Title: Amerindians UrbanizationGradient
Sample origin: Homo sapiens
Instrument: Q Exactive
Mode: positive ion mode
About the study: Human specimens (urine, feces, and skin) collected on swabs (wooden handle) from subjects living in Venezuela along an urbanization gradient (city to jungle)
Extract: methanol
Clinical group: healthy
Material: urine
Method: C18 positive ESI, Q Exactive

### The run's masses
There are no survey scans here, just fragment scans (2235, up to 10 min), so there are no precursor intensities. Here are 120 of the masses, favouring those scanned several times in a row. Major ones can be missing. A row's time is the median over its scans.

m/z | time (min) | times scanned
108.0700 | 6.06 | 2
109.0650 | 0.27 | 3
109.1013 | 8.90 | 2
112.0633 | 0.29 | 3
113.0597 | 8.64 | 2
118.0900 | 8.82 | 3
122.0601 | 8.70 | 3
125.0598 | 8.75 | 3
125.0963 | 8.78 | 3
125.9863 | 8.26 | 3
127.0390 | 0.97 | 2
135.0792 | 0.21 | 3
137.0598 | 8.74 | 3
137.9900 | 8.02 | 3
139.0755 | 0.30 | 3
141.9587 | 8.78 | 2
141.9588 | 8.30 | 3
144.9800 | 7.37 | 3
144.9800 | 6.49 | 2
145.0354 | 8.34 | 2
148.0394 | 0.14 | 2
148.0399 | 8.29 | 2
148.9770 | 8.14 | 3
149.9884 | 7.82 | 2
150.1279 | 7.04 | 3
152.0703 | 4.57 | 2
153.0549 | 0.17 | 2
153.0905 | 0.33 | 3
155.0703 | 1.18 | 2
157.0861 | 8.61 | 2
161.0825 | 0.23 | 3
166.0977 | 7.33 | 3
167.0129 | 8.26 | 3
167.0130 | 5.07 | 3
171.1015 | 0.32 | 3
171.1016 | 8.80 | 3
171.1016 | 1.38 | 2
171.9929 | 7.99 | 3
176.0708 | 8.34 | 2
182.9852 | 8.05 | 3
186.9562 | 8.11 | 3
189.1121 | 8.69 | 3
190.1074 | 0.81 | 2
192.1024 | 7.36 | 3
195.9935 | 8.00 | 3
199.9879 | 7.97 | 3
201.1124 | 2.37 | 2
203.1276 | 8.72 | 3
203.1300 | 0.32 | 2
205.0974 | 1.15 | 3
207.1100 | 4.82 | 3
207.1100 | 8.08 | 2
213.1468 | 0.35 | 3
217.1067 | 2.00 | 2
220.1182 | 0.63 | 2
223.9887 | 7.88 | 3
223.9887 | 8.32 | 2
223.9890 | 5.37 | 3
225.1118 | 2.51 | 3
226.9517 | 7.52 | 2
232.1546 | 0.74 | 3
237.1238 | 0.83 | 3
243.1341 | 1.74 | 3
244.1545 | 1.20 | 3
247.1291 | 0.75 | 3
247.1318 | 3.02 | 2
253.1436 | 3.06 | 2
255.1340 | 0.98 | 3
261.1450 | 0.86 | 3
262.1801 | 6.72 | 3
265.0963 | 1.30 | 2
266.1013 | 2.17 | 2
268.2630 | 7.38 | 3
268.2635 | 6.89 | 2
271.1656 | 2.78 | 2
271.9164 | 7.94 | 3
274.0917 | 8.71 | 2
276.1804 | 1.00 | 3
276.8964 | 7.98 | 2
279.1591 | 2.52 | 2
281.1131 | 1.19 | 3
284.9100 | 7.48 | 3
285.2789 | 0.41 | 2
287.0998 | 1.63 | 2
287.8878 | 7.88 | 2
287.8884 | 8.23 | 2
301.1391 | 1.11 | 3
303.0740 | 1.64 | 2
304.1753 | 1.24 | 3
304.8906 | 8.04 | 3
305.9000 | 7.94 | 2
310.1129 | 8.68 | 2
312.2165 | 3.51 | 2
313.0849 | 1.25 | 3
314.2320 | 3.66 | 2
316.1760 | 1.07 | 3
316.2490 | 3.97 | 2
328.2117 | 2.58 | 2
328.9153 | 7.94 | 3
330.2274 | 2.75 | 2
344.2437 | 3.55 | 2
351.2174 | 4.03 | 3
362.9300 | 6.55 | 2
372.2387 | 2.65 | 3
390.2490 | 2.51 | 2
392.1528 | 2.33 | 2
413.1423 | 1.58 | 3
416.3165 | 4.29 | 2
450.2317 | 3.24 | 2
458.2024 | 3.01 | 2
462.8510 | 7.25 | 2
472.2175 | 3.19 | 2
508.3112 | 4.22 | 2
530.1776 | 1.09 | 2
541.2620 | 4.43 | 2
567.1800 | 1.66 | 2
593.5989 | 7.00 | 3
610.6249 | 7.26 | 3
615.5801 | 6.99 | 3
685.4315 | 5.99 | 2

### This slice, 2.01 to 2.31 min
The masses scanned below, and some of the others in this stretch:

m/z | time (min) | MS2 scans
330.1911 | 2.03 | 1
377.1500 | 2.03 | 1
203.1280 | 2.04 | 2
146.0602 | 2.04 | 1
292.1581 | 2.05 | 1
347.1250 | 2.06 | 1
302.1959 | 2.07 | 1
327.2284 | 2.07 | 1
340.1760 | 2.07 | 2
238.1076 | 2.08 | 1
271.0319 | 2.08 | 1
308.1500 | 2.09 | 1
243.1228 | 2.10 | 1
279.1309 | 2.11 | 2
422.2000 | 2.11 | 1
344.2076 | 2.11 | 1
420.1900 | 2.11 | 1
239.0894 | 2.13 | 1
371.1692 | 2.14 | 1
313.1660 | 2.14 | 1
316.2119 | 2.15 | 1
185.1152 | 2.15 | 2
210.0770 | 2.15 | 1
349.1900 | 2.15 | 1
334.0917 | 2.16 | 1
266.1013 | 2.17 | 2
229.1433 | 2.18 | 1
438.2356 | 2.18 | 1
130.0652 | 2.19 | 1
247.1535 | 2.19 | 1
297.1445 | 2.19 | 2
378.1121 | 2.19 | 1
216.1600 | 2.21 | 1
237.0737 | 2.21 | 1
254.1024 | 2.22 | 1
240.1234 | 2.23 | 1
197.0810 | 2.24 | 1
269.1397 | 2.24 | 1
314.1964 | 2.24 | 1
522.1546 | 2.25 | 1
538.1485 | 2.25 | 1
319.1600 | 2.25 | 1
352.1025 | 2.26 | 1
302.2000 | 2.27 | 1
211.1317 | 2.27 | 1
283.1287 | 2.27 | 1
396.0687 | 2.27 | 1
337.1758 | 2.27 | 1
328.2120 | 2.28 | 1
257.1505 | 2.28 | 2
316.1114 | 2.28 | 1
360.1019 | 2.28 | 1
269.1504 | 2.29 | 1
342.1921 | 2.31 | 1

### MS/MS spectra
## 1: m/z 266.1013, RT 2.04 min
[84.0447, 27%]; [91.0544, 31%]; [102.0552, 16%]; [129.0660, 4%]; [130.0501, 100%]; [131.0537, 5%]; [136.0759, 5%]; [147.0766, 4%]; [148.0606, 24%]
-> N-Phenylacetylglutamic acid, C13H15NO5, [M+H]+, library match (level 2). SMILES O=C(O)CCC(NC(=O)Cc1ccccc1)C(=O)O. Belongs to Organic acids and derivatives > Carboxylic acids and derivatives.
Peak formulas, by exact mass:
84.0447: C4H6NO+ (loss of C9H10O4)
91.0544: C7H7+ benzyl/tropylium
102.0552: C4H8NO2+ (loss of C9H8O3)
130.0501: C5H8NO3+ (loss of C8H8O2)
148.0606: C5H10NO4+ (loss of C8H6O)

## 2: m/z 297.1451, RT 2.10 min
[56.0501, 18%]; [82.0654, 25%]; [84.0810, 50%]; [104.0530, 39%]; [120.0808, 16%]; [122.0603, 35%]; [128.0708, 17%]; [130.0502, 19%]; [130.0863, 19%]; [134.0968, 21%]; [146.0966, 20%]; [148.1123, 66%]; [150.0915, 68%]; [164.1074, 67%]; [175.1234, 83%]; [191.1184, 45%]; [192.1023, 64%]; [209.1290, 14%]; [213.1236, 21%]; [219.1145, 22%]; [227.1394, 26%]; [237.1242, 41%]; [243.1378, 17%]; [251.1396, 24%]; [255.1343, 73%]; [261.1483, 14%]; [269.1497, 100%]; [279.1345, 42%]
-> Ion C14H21N2O5+, likely [M+H]+ of C14H20N2O5; structure open. Class: Carboxylic acids and derivatives.
Peak formulas, by exact mass:
56.0501: C3H6N+
82.0654: C5H8N+
84.0810: C5H10N+
120.0808: C8H10N+ (loss of C6H11NO5)
122.0603: C7H8NO+ (loss of C7H13NO4)
128.0708: C6H10NO2+ (loss of C8H11NO3)
130.0502: C5H8NO3+ (loss of C9H13NO2)
130.0863: C6H12NO2+ (loss of C8H9NO3)
134.0968: C9H12N+ (loss of C5H9NO5)
146.0966: C10H12N+ (loss of C4H9NO5)
148.1123: C10H14N+ (loss of C4H7NO5)
150.0915: C9H12NO+ (loss of C5H9NO4)
164.1074: C10H14NO+ (loss of C4H7NO4)
175.1234: C11H15N2+ (loss of C3H6O5)
191.1184: C11H15N2O+ (loss of C3H6O4)
192.1023: C11H14NO2+ (loss of C3H7NO3)
209.1290: C11H17N2O2+ (loss of C3H4O3)
213.1236: C10H17N2O3+ (loss of C4H4O2)
227.1394: C11H19N2O3+ (loss of C3H2O2)
237.1242: C12H17N2O3+ (loss of C2H4O2)
251.1396: C13H19N2O3+ (loss of CH2O2)
255.1343: C12H19N2O4+ (loss of C2H2O)
269.1497: C13H21N2O4+ (loss of CO)
279.1345: C14H19N2O4+ (loss of H2O)
Candidates for C14H20N2O5 [M+H]+, with the chance of each:
15% CC(=O)NC(CCCCn1c(C=O)ccc1CO)C(=O)O (in silico)
85% not listed

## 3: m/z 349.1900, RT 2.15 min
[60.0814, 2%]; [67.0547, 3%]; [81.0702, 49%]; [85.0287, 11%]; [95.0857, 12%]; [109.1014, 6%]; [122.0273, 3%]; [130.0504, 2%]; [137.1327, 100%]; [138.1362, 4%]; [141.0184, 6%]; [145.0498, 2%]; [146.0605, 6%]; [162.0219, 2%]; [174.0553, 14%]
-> Fragments with one fitting formula: 137.1327 C10H17+, 109.1014 C8H13+, 95.0857 C7H11+, 85.0287 C4H5O2+, 81.0702 C6H9+. Tentative formulas, best first: C14H29N4O4S+ 0.13.

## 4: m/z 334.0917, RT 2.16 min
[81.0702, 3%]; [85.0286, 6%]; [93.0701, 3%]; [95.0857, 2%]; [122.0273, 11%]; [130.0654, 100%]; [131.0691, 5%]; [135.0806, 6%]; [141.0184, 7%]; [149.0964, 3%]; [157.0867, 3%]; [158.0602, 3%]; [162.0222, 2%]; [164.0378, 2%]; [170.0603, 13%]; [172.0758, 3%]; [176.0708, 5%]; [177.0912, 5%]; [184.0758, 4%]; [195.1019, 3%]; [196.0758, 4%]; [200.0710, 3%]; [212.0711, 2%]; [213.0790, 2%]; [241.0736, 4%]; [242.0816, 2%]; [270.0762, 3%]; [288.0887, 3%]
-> The ion is C16H16NO7+.
Peak formulas, by exact mass:
85.0286: C4H5O2+
130.0654: C9H8N+
135.0806: C9H11O+ (loss of C7H5NO6)
141.0184: C6H5O4+ (loss of C10H11NO3)
170.0603: C11H8NO+ (loss of C5H8O6)
176.0708: C10H10NO2+ (loss of C6H6O5)
177.0912: C11H13O2+ (loss of C5H3NO5)
Candidates for C16H17NO8 [M+H-H2O]+, with the chance of each:
7% Indolylacetylglucuronide, O=C(Cc1c[nH]c2ccccc12)OC1OC(C(=O)O)C(O)C(O)C1O
4% O=C(O)Cc1cn(C2OC(C(=O)O)C(O)C(O)C2O)c2ccccc12 (in silico)
89% not listed

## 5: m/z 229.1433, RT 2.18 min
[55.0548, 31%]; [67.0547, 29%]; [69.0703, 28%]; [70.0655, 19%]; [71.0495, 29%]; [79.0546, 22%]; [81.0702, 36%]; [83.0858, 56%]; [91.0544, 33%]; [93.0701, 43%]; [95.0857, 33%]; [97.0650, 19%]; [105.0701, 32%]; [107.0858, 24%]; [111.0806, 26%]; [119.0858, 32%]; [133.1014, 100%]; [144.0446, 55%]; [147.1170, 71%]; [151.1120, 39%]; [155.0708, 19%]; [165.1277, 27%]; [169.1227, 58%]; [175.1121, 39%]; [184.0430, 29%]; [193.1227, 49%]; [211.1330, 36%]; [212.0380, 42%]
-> Losses from the precursor: 2 H2O to 193.1227, 3 H2O to 175.1121, C2H4O2 to 169.1227, C6H10O4 to 83.0858. Fragments with one fitting formula: 169.1227 C10H17O2+, 165.1277 C11H17O+, 155.0708 C8H11O3+, 151.1120 C10H15O+, 111.0806 C7H11O+, 107.0858 C8H11+, 97.0650 C6H9O+, 95.0857 C7H11+, 93.0701 C7H9+, 83.0858 C6H11+, 81.0702 C6H9+, 79.0546 C6H7+, 71.0495 C4H7O+, 70.0655 C4H8N+, 69.0703 C5H9+, 67.0547 C5H7+, 55.0548 C4H7+.

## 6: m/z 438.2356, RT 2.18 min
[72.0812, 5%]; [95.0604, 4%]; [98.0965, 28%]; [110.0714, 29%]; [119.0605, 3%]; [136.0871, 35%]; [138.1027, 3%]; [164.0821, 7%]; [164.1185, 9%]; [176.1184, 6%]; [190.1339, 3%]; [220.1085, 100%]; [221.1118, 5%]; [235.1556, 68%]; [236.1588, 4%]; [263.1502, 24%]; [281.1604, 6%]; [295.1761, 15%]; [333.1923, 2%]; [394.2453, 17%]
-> Losses from the precursor: CO2 to 394.2453, C8H13NO5 to 235.1556. Fragments with one fitting formula: 136.0871 C7H10N3+, 110.0714 C5H8N3+, 98.0965 C6H12N+. Tentative formulas, best first: C20H32N5O6+ 0.11.

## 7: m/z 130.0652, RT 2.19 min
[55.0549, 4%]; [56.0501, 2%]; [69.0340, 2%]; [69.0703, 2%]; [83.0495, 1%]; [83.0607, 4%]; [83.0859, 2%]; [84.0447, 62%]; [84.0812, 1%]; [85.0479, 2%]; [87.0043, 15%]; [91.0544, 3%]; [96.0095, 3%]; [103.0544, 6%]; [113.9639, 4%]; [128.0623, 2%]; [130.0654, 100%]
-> The ion is C9H8N+. Another ion of the same compound would help confirm this.

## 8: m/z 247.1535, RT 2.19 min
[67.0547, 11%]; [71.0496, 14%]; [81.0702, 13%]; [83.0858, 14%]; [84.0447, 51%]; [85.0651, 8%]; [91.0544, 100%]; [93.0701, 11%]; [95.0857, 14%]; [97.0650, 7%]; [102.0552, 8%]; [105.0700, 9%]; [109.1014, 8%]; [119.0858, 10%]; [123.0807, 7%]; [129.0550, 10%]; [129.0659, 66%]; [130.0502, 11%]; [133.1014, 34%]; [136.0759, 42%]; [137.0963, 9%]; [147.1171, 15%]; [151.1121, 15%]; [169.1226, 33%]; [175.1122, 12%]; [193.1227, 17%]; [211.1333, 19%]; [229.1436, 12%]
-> The ion is C12H23O5+.
Peak formulas, by exact mass:
67.0547: C5H7+ (loss of C7H16O5)
71.0496: C4H7O+ (loss of C8H16O4)
81.0702: C6H9+ (loss of C6H14O5)
83.0858: C6H11+ (loss of C6H12O5)
85.0651: C5H9O+ (loss of C7H14O4)
91.0544: C7H7+
93.0701: C7H9+
95.0857: C7H11+ (loss of C5H12O5)
97.0650: C6H9O+ (loss of C6H14O4)
105.0700: C8H9+
109.1014: C8H13+ (loss of C4H10O5)
119.0858: C9H11+
123.0807: C8H11O+
129.0550: C6H9O3+ (loss of C6H14O2)
133.1014: C10H13+
137.0963: C9H13O+
147.1171: C11H15+
151.1121: C10H15O+
169.1226: C10H17O2+ (loss of C2H6O3)
175.1122: C12H15O+
193.1227: C12H17O2+ (loss of 3 H2O)
211.1333: C12H19O3+ (loss of 2 H2O)
229.1436: C12H21O4+ (loss of H2O)

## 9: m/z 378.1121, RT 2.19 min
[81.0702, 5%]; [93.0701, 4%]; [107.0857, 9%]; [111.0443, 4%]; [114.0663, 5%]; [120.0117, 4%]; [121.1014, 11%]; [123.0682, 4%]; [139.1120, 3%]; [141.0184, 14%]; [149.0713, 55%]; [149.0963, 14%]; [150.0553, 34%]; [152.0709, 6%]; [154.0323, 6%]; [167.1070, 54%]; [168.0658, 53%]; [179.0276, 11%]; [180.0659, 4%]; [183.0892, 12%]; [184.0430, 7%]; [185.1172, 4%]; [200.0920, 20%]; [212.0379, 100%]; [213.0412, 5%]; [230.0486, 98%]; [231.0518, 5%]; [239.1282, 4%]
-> Ion C17H20N3O5S+, likely [M+H]+ of C17H19N3O5S; structure open. Class: Benzimidazoles.
Peak formulas, by exact mass:
81.0702: C6H9+
107.0857: C8H11+
111.0443: C6H7O2+
114.0663: C4H8N3O+
120.0117: C3H6NO2S+
121.1014: C9H13+
141.0184: C6H5O4+
149.0713: C8H9N2O+
149.0963: C10H13O+
150.0553: C8H8NO2+
152.0709: C8H10NO2+
154.0323: C7H8NOS+
167.1070: C10H15O2+
168.0658: C8H10NO3+
179.0276: C8H7N2OS+ (loss of C9H13NO4)
183.0892: C9H13NO3+•
184.0430: C8H10NO2S+ (loss of C9H10N2O3)
200.0920: C9H14NO4+ (loss of C8H6N2OS)
212.0379: C9H10NO3S+ (loss of C8H10N2O2)
230.0486: C9H12NO4S+ (loss of C8H8N2O)

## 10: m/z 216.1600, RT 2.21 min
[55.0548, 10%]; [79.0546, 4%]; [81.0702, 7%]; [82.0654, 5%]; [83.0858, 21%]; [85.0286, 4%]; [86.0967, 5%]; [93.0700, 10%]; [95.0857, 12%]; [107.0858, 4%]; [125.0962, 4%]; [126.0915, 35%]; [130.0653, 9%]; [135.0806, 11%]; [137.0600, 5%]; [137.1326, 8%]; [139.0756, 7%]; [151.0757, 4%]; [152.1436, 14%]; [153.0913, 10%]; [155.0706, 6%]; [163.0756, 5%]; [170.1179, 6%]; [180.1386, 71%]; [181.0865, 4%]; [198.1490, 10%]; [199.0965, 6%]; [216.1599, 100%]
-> Ion C11H22NO3+, likely [M+H]+ of C11H21NO3; structure open.
Peak formulas, by exact mass:
55.0548: C4H7+ (loss of C7H15NO3)
79.0546: C6H7+
81.0702: C6H9+ (loss of C5H13NO3)
82.0654: C5H8N+ (loss of C6H14O3)
83.0858: C6H11+ (loss of C5H11NO3)
85.0286: C4H5O2+ (loss of C7H17NO)
86.0967: C5H12N+ (loss of C6H10O3)
93.0700: C7H9+
95.0857: C7H11+ (loss of C4H11NO3)
107.0858: C8H11+
125.0962: C8H13O+ (loss of C3H9NO2)
126.0915: C7H12NO+ (loss of C4H10O2)
135.0806: C9H11O+
137.1326: C10H17+ (loss of CH5NO3)
139.0756: C8H11O2+
152.1436: C10H18N+ (loss of CH2O2 + H2O)
153.0913: C9H13O2+
170.1179: C9H16NO2+ (loss of C2H6O)
180.1386: C11H18NO+ (loss of 2 H2O)
198.1490: C11H20NO2+ (loss of H2O)
216.1599: C11H22NO3+ (precursor)

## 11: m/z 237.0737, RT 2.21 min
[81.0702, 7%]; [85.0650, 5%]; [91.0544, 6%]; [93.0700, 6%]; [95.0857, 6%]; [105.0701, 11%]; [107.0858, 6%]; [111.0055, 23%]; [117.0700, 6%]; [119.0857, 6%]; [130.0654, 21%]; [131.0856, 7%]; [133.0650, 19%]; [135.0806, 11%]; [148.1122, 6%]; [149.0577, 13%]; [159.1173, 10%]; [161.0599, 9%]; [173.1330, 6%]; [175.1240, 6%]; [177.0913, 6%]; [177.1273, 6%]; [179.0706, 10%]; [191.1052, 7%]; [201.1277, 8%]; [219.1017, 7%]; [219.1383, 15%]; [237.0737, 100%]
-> Tentative composition C10H14NaO5+.
Peak formulas, by exact mass:
81.0702: C6H9+ (loss of C4H5NaO5)
85.0650: C5H9O+ (loss of C5H5NaO4)
91.0544: C7H7+ (loss of C3H7NaO5)
93.0700: C7H9+ (loss of C3H5NaO5)
95.0857: C7H11+ (loss of C3H3NaO5)
105.0701: C8H9+ (loss of C2H5NaO5)
107.0858: C8H11+ (loss of C2H3NaO5)
111.0055: C3H4NaO3+ (loss of C7H10O2)
117.0700: C9H9+
119.0857: C9H11+ (loss of CH3NaO5)
133.0650: C9H9O+
135.0806: C9H11O+ (loss of CH3NaO4)
149.0577: C7H10NaO2+ (loss of C3H4O3)
161.0599: C10H9O2+
179.0706: C10H11O3+
237.0737: C10H14NaO5+ (precursor)

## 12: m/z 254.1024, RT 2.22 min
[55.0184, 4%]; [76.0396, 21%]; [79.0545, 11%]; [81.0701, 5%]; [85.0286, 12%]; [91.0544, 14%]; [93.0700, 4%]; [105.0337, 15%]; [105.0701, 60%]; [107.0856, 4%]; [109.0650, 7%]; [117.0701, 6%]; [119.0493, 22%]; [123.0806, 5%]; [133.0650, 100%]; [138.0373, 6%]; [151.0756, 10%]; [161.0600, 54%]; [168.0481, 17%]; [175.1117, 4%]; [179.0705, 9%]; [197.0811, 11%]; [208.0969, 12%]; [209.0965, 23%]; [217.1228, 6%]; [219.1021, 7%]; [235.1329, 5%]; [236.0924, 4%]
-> Ion C12H16NO5+, likely [M+H]+ of C12H15NO5; structure open.
Peak formulas, by exact mass:
55.0184: C3H3O+ (loss of C9H13NO4)
76.0396: C2H6NO2+ (loss of C10H10O3)
79.0545: C6H7+ (loss of C6H9NO5)
81.0701: C6H9+ (loss of C6H7NO5)
85.0286: C4H5O2+ (loss of C8H11NO3)
91.0544: C7H7+ (loss of C5H9NO5)
93.0700: C7H9+ (loss of C5H7NO5)
105.0337: C7H5O+ (loss of C5H11NO4)
105.0701: C8H9+ (loss of C4H7NO5)
107.0856: C8H11+ (loss of C4H5NO5)
109.0650: C7H9O+ (loss of C5H7NO4)
117.0701: C9H9+ (loss of C3H7NO5)
119.0493: C8H7O+ (loss of C4H9NO4)
123.0806: C8H11O+ (loss of C4H5NO4)
133.0650: C9H9O+ (loss of C3H7NO4)
151.0756: C9H11O2+ (loss of C3H5NO3)
161.0600: C10H9O2+ (loss of C2H7NO3)
179.0705: C10H11O3+ (loss of C2H5NO2)
197.0811: C10H13O4+ (loss of C2H3NO)
208.0969: C11H14NO3+ (loss of CH2O2)
236.0924: C12H14NO4+ (loss of H2O)

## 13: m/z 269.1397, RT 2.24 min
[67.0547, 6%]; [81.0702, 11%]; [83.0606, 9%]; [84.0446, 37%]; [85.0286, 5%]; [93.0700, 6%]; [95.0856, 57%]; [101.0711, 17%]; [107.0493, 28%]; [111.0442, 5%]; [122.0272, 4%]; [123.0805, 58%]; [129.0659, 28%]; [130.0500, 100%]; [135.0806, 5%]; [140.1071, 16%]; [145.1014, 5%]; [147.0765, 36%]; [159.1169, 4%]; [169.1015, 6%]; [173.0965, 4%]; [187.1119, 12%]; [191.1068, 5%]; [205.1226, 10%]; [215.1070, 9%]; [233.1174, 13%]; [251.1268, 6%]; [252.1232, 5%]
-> Tentative composition C14H21O5+. A better scan would help confirm this. Much of the strong signal is not assigned to this ion.

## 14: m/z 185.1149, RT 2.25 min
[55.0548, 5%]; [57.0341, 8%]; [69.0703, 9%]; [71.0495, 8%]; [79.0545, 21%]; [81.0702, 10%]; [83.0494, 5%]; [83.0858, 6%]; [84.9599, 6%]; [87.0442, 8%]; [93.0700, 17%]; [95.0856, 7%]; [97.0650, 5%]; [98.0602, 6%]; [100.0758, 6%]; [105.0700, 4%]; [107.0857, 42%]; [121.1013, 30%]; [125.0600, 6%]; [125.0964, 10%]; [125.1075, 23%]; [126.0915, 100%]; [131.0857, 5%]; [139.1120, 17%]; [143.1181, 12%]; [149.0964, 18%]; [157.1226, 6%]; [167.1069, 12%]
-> The ion is C10H17O3+.
Peak formulas, by exact mass:
55.0548: C4H7+ (loss of C6H10O3)
57.0341: C3H5O+ (loss of C7H12O2)
69.0703: C5H9+ (loss of C5H8O3)
71.0495: C4H7O+ (loss of C6H10O2)
79.0545: C6H7+ (loss of C4H10O3)
81.0702: C6H9+ (loss of C4H8O3)
83.0494: C5H7O+ (loss of C5H10O2)
83.0858: C6H11+ (loss of C4H6O3)
87.0442: C4H7O2+ (loss of C6H10O)
93.0700: C7H9+ (loss of C3H8O3)
95.0856: C7H11+ (loss of C3H6O3)
97.0650: C6H9O+ (loss of C4H8O2)
105.0700: C8H9+
107.0857: C8H11+ (loss of C2H6O3)
121.1013: C9H13+ (loss of CH2O2 + H2O)
125.0600: C7H9O2+ (loss of C3H8O)
125.0964: C8H13O+ (loss of C2H4O2)
131.0857: C10H11+ (loss of 3 H2O)
139.1120: C9H15O+ (loss of CH2O2)
149.0964: C10H13O+ (loss of 2 H2O)
157.1226: C9H17O2+ (loss of CO)
167.1069: C10H15O2+ (loss of H2O)

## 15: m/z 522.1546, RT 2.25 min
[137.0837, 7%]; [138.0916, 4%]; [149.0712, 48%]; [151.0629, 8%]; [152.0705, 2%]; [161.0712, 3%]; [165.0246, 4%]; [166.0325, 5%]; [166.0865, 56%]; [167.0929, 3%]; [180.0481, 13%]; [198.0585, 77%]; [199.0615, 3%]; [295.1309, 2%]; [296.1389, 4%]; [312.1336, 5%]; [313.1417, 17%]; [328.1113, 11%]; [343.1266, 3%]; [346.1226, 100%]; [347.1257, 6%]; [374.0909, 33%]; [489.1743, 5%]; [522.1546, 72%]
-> Tentative composition C23H28N3O9S+.
Peak formulas, by exact mass:
138.0916: C8H12NO+
149.0712: C8H9N2O+
166.0325: C8H8NOS+
166.0865: C9H12NO2+
180.0481: C9H10NOS+
198.0585: C9H12NO2S+
312.1336: C17H18N3O3+
328.1113: C17H18N3O2S+ (loss of C6H10O7)
346.1226: C17H20N3O3S+ (loss of C6H8O6)
374.0909: C15H20NO8S+ (loss of C8H8N2O)
522.1546: C23H28N3O9S+ (precursor)

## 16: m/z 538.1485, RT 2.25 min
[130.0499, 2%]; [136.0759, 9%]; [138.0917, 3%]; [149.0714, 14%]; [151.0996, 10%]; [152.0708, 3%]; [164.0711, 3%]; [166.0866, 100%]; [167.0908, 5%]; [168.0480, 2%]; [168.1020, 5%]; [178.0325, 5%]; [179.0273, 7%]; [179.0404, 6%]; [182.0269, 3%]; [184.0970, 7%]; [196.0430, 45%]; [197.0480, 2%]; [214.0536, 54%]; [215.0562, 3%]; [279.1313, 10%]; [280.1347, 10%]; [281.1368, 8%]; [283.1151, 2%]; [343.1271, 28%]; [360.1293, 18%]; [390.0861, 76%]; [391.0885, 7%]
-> Level 3: C23H27N3O10S | [M+H]+ | O(C)c1ccc2[nH]c(S(=O)Cc3ncc(COC4OC(C(=O)O)C(O)C(O)C4O)c(OC)c3C)nc2c1 or isomer.
Peak formulas, by exact mass:
136.0759: C8H10NO+
149.0714: C8H9N2O+
164.0711: C9H10NO2+
166.0866: C9H12NO2+
178.0325: C9H8NOS+
179.0273: C8H7N2OS+
184.0970: C9H14NO3+
196.0430: C9H10NO2S+
214.0536: C9H12NO3S+
343.1271: C22H19N2S+
360.1293: C15H22NO9+ (loss of C8H6N2OS)
390.0861: C15H20NO9S+ (loss of C8H8N2O)

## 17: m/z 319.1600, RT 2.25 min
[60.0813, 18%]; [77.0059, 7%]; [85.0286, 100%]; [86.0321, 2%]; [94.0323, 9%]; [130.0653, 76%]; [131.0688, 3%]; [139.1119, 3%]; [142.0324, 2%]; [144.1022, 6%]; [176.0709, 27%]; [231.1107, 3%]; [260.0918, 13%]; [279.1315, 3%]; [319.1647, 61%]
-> Fragments with one fitting formula: 144.1022 C7H14NO2+, 130.0653 C9H8N+, 85.0286 C4H5O2+, 60.0813 C3H10N+.

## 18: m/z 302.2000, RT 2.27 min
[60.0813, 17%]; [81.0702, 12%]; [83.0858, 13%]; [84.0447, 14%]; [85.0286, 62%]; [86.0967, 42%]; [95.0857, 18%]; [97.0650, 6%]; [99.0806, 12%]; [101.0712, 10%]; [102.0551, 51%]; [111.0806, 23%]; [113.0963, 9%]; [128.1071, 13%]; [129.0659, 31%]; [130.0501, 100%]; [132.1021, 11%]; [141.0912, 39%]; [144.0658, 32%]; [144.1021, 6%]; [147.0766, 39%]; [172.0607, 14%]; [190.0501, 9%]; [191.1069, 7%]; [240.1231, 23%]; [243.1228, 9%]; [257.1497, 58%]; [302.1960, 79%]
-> Fragments with one fitting formula: 128.1071 C7H14NO+, 113.0963 C7H13O+, 111.0806 C7H11O+, 102.0551 C4H8NO2+, 101.0712 C4H9N2O+, 99.0806 C6H11O+, 97.0650 C6H9O+, 95.0857 C7H11+, 86.0967 C5H12N+, 85.0286 C4H5O2+, 84.0447 C4H6NO+, 83.0858 C6H11+, 81.0702 C6H9+, 60.0813 C3H10N+.

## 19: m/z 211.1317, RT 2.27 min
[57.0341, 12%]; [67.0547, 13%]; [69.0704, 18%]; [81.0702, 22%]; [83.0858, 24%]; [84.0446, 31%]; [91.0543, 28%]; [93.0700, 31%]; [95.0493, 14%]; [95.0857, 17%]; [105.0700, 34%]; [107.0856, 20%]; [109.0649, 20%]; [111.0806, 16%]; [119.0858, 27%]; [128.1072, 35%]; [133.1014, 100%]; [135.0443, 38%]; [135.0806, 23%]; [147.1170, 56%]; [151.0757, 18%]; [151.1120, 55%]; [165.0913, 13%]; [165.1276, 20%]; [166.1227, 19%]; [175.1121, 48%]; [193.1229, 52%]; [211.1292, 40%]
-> Tentatively Jasmonic acid, CCC=CCC1C(=O)CCC1CC(=O)O (C12H18O3, [M+H]+). A better scan would help confirm this.
Peak formulas, by exact mass:
57.0341: C3H5O+ (loss of C9H14O2)
67.0547: C5H7+ (loss of C7H12O3)
69.0704: C5H9+ (loss of C7H10O3)
81.0702: C6H9+ (loss of C6H10O3)
83.0858: C6H11+ (loss of C6H8O3)
91.0543: C7H7+ (loss of C5H12O3)
93.0700: C7H9+ (loss of C5H10O3)
95.0493: C6H7O+ (loss of C6H12O2)
95.0857: C7H11+ (loss of C5H8O3)
105.0700: C8H9+ (loss of C4H10O3)
107.0856: C8H11+ (loss of C4H8O3)
109.0649: C7H9O+ (loss of C5H10O2)
111.0806: C7H11O+ (loss of C5H8O2)
119.0858: C9H11+ (loss of C3H8O3)
133.1014: C10H13+ (loss of C2H6O3)
135.0806: C9H11O+ (loss of C3H8O2)
147.1170: C11H15+ (loss of CH2O2 + H2O)
151.0757: C9H11O2+ (loss of C3H8O)
151.1120: C10H15O+ (loss of C2H4O2)
165.0913: C10H13O2+ (loss of C2H6O)
165.1276: C11H17O+ (loss of CH2O2)
175.1121: C12H15O+ (loss of 2 H2O)
193.1229: C12H17O2+ (loss of H2O)
Candidates for C12H18O3 [M+H]+, with the chance of each:
59% Jasmonic acid, CCC=CCC1C(=O)CCC1CC(=O)O
41% not listed

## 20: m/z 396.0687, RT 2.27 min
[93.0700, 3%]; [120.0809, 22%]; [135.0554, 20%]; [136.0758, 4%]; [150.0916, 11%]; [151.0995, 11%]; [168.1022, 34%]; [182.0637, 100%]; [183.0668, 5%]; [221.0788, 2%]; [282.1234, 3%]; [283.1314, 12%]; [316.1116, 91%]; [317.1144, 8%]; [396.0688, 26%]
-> Ion C16H18N3O5S2+, likely [M+H]+ of C16H17N3O5S2; structure open.
Peak formulas, by exact mass:
120.0809: C8H10N+
135.0554: C7H7N2O+
136.0758: C8H10NO+
150.0916: C9H12NO+
151.0995: C9H13NO+•
168.1022: C9H14NO2+
182.0637: C9H12NOS+
283.1314: C16H17N3O2+•
316.1116: C16H18N3O2S+ (loss of SO3)
396.0688: C16H18N3O5S2+ (precursor)
Candidates for C16H17N3O5S2 [M+H]+, with the chance of each:
22% COc1c(C)cnc(CSc2nc3ccc(OS(=O)(=O)O)cc3[nH]2)c1C (in silico)
78% not listed

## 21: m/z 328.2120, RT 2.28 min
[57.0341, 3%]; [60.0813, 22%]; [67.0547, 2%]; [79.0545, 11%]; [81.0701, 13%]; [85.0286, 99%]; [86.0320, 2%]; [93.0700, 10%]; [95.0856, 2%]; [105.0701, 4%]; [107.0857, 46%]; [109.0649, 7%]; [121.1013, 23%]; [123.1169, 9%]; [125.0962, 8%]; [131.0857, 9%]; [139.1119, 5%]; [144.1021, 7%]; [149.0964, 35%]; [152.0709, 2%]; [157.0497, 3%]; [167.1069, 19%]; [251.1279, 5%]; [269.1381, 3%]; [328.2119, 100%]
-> [M+H]+ of CAR 10:2;O, C17H29NO5 (rule-based lipid annotation).
Peak formulas, by exact mass:
60.0813: C3H10N+
79.0545: C6H7+
81.0701: C6H9+
85.0286: C4H5O2+
93.0700: C7H9+
107.0857: C8H11+
109.0649: C7H9O+
121.1013: C9H13+
123.1169: C9H15+
125.0962: C8H13O+
131.0857: C10H11+
139.1119: C9H15O+ (loss of C8H15NO4)
144.1021: C7H14NO2+ (loss of C10H16O3)
149.0964: C10H13O+ (loss of C7H17NO4)
167.1069: C10H15O2+ (loss of C7H15NO3)
251.1279: C14H19O4+
328.2119: C17H30NO5+ (precursor)

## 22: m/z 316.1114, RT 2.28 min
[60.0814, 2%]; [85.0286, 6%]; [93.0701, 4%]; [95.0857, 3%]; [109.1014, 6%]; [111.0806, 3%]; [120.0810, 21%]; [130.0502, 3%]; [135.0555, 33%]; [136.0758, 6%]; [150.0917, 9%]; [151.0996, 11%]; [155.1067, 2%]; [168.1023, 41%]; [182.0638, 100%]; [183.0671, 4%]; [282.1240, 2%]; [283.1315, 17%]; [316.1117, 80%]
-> The ion is C16H18N3O2S+. Class: Benzimidazoles.
Peak formulas, by exact mass:
85.0286: C4H5O2+
93.0701: C7H9+
109.1014: C8H13+
120.0810: C8H10N+ (loss of C8H8N2O2S)
135.0555: C7H7N2O+ (loss of C9H11NOS)
136.0758: C8H10NO+ (loss of C8H8N2OS)
150.0917: C9H12NO+ (loss of C7H6N2OS)
151.0996: C9H13NO+•
168.1023: C9H14NO2+ (loss of C7H4N2S)
182.0638: C9H12NOS+ (loss of C7H6N2O)
283.1315: C16H17N3O2+•
316.1117: C16H18N3O2S+ (precursor)

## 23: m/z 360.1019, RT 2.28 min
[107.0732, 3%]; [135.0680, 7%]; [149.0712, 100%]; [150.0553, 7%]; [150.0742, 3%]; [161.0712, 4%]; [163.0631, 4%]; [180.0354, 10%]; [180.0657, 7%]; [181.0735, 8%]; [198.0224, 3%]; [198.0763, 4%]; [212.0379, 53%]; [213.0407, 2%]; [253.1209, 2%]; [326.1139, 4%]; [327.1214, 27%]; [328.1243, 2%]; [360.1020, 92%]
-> Neutral formula C17H17N3O4S ([M+H]+); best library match Omeprazole sulfide 5-carboxylic acid, SMILES COc1ccc2[nH]c(SCc3ncc(C(=O)O)c(OC)c3C)nc2c1.
Peak formulas, by exact mass:
149.0712: C8H9N2O+
150.0553: C8H8NO2+
161.0712: C9H9N2O+ (loss of C8H9NO3S)
180.0657: C9H10NO3+ (loss of C8H8N2OS)
212.0379: C9H10NO3S+ (loss of C8H8N2O)
326.1139: C17H16N3O4+ (loss of H2S)
327.1214: C17H17N3O4+•
360.1020: C17H18N3O4S+ (precursor)

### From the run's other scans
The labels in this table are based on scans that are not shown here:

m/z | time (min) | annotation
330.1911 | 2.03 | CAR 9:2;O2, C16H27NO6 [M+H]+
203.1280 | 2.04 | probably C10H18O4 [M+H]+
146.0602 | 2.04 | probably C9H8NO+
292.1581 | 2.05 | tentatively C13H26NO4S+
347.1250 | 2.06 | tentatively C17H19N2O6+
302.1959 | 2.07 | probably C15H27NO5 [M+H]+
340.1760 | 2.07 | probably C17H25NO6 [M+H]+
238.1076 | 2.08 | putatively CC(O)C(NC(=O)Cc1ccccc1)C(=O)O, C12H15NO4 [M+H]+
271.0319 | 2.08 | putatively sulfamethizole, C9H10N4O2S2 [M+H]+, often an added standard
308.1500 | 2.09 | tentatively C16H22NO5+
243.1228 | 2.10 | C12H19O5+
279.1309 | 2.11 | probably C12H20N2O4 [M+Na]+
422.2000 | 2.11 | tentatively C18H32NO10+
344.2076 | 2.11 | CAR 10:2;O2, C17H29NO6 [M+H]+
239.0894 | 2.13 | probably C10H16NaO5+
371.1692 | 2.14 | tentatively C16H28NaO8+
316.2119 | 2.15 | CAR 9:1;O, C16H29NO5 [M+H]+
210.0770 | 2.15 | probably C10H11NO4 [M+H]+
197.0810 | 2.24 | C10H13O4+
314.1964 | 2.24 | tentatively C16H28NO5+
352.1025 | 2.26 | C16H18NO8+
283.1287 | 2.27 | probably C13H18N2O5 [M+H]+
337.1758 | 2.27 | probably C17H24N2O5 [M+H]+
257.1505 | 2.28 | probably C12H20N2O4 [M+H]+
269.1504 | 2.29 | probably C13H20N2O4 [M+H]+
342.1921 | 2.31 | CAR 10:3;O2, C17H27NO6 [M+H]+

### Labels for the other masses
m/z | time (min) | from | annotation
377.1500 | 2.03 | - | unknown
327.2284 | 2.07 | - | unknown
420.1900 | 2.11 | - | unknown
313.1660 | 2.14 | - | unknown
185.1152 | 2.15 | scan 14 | C10H17O3+
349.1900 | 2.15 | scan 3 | unknown
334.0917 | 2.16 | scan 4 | C16H16NO7+
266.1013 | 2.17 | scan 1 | putatively N-Phenylacetylglutamic acid, C13H15NO5 [M+H]+
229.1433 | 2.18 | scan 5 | unknown
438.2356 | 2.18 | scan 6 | unknown
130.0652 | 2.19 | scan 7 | probably C9H8N+
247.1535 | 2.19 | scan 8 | C12H23O5+
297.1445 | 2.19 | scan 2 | probably C14H20N2O5 [M+H]+
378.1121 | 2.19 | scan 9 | probably C17H19N3O5S [M+H]+
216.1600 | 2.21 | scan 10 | probably C11H21NO3 [M+H]+
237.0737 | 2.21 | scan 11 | tentatively C10H14NaO5+
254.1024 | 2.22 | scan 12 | probably C12H15NO5 [M+H]+
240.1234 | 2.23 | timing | probably [M+H-NH3]+ of the molecule that gives 257.1505 (C12H20N2O4)
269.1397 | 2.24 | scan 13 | tentatively C14H21O5+ (the spectrum may be mixed)
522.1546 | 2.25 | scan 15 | tentatively C23H28N3O9S+
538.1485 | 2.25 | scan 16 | tentatively COc1ccc2[nH]c(S(=O)Cc3ncc(COC4OC(C(=O)O)C(O)C(O)C4O)c(OC)c3C)nc2c1 or an isomer, C23H27N3O10S [M+H]+
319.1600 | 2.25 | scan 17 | unknown
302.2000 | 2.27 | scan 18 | unknown
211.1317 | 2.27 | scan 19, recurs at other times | tentatively Jasmonic acid, C12H18O3 [M+H]+ (perhaps background, or a peak's tail)
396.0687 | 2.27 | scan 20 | probably C16H17N3O5S2 [M+H]+
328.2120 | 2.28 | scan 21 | CAR 10:2;O, C17H29NO5 [M+H]+
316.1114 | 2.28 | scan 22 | C16H18N3O2S+
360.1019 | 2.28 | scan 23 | putatively Omeprazole sulfide 5-carboxylic acid, C17H17N3O4S [M+H]+

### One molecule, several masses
- At 2.28 min, 2 masses probably come from one molecule, C12H20N2O4: 257.1505 [M+H]+ and 240.1234 [M+H-NH3]+.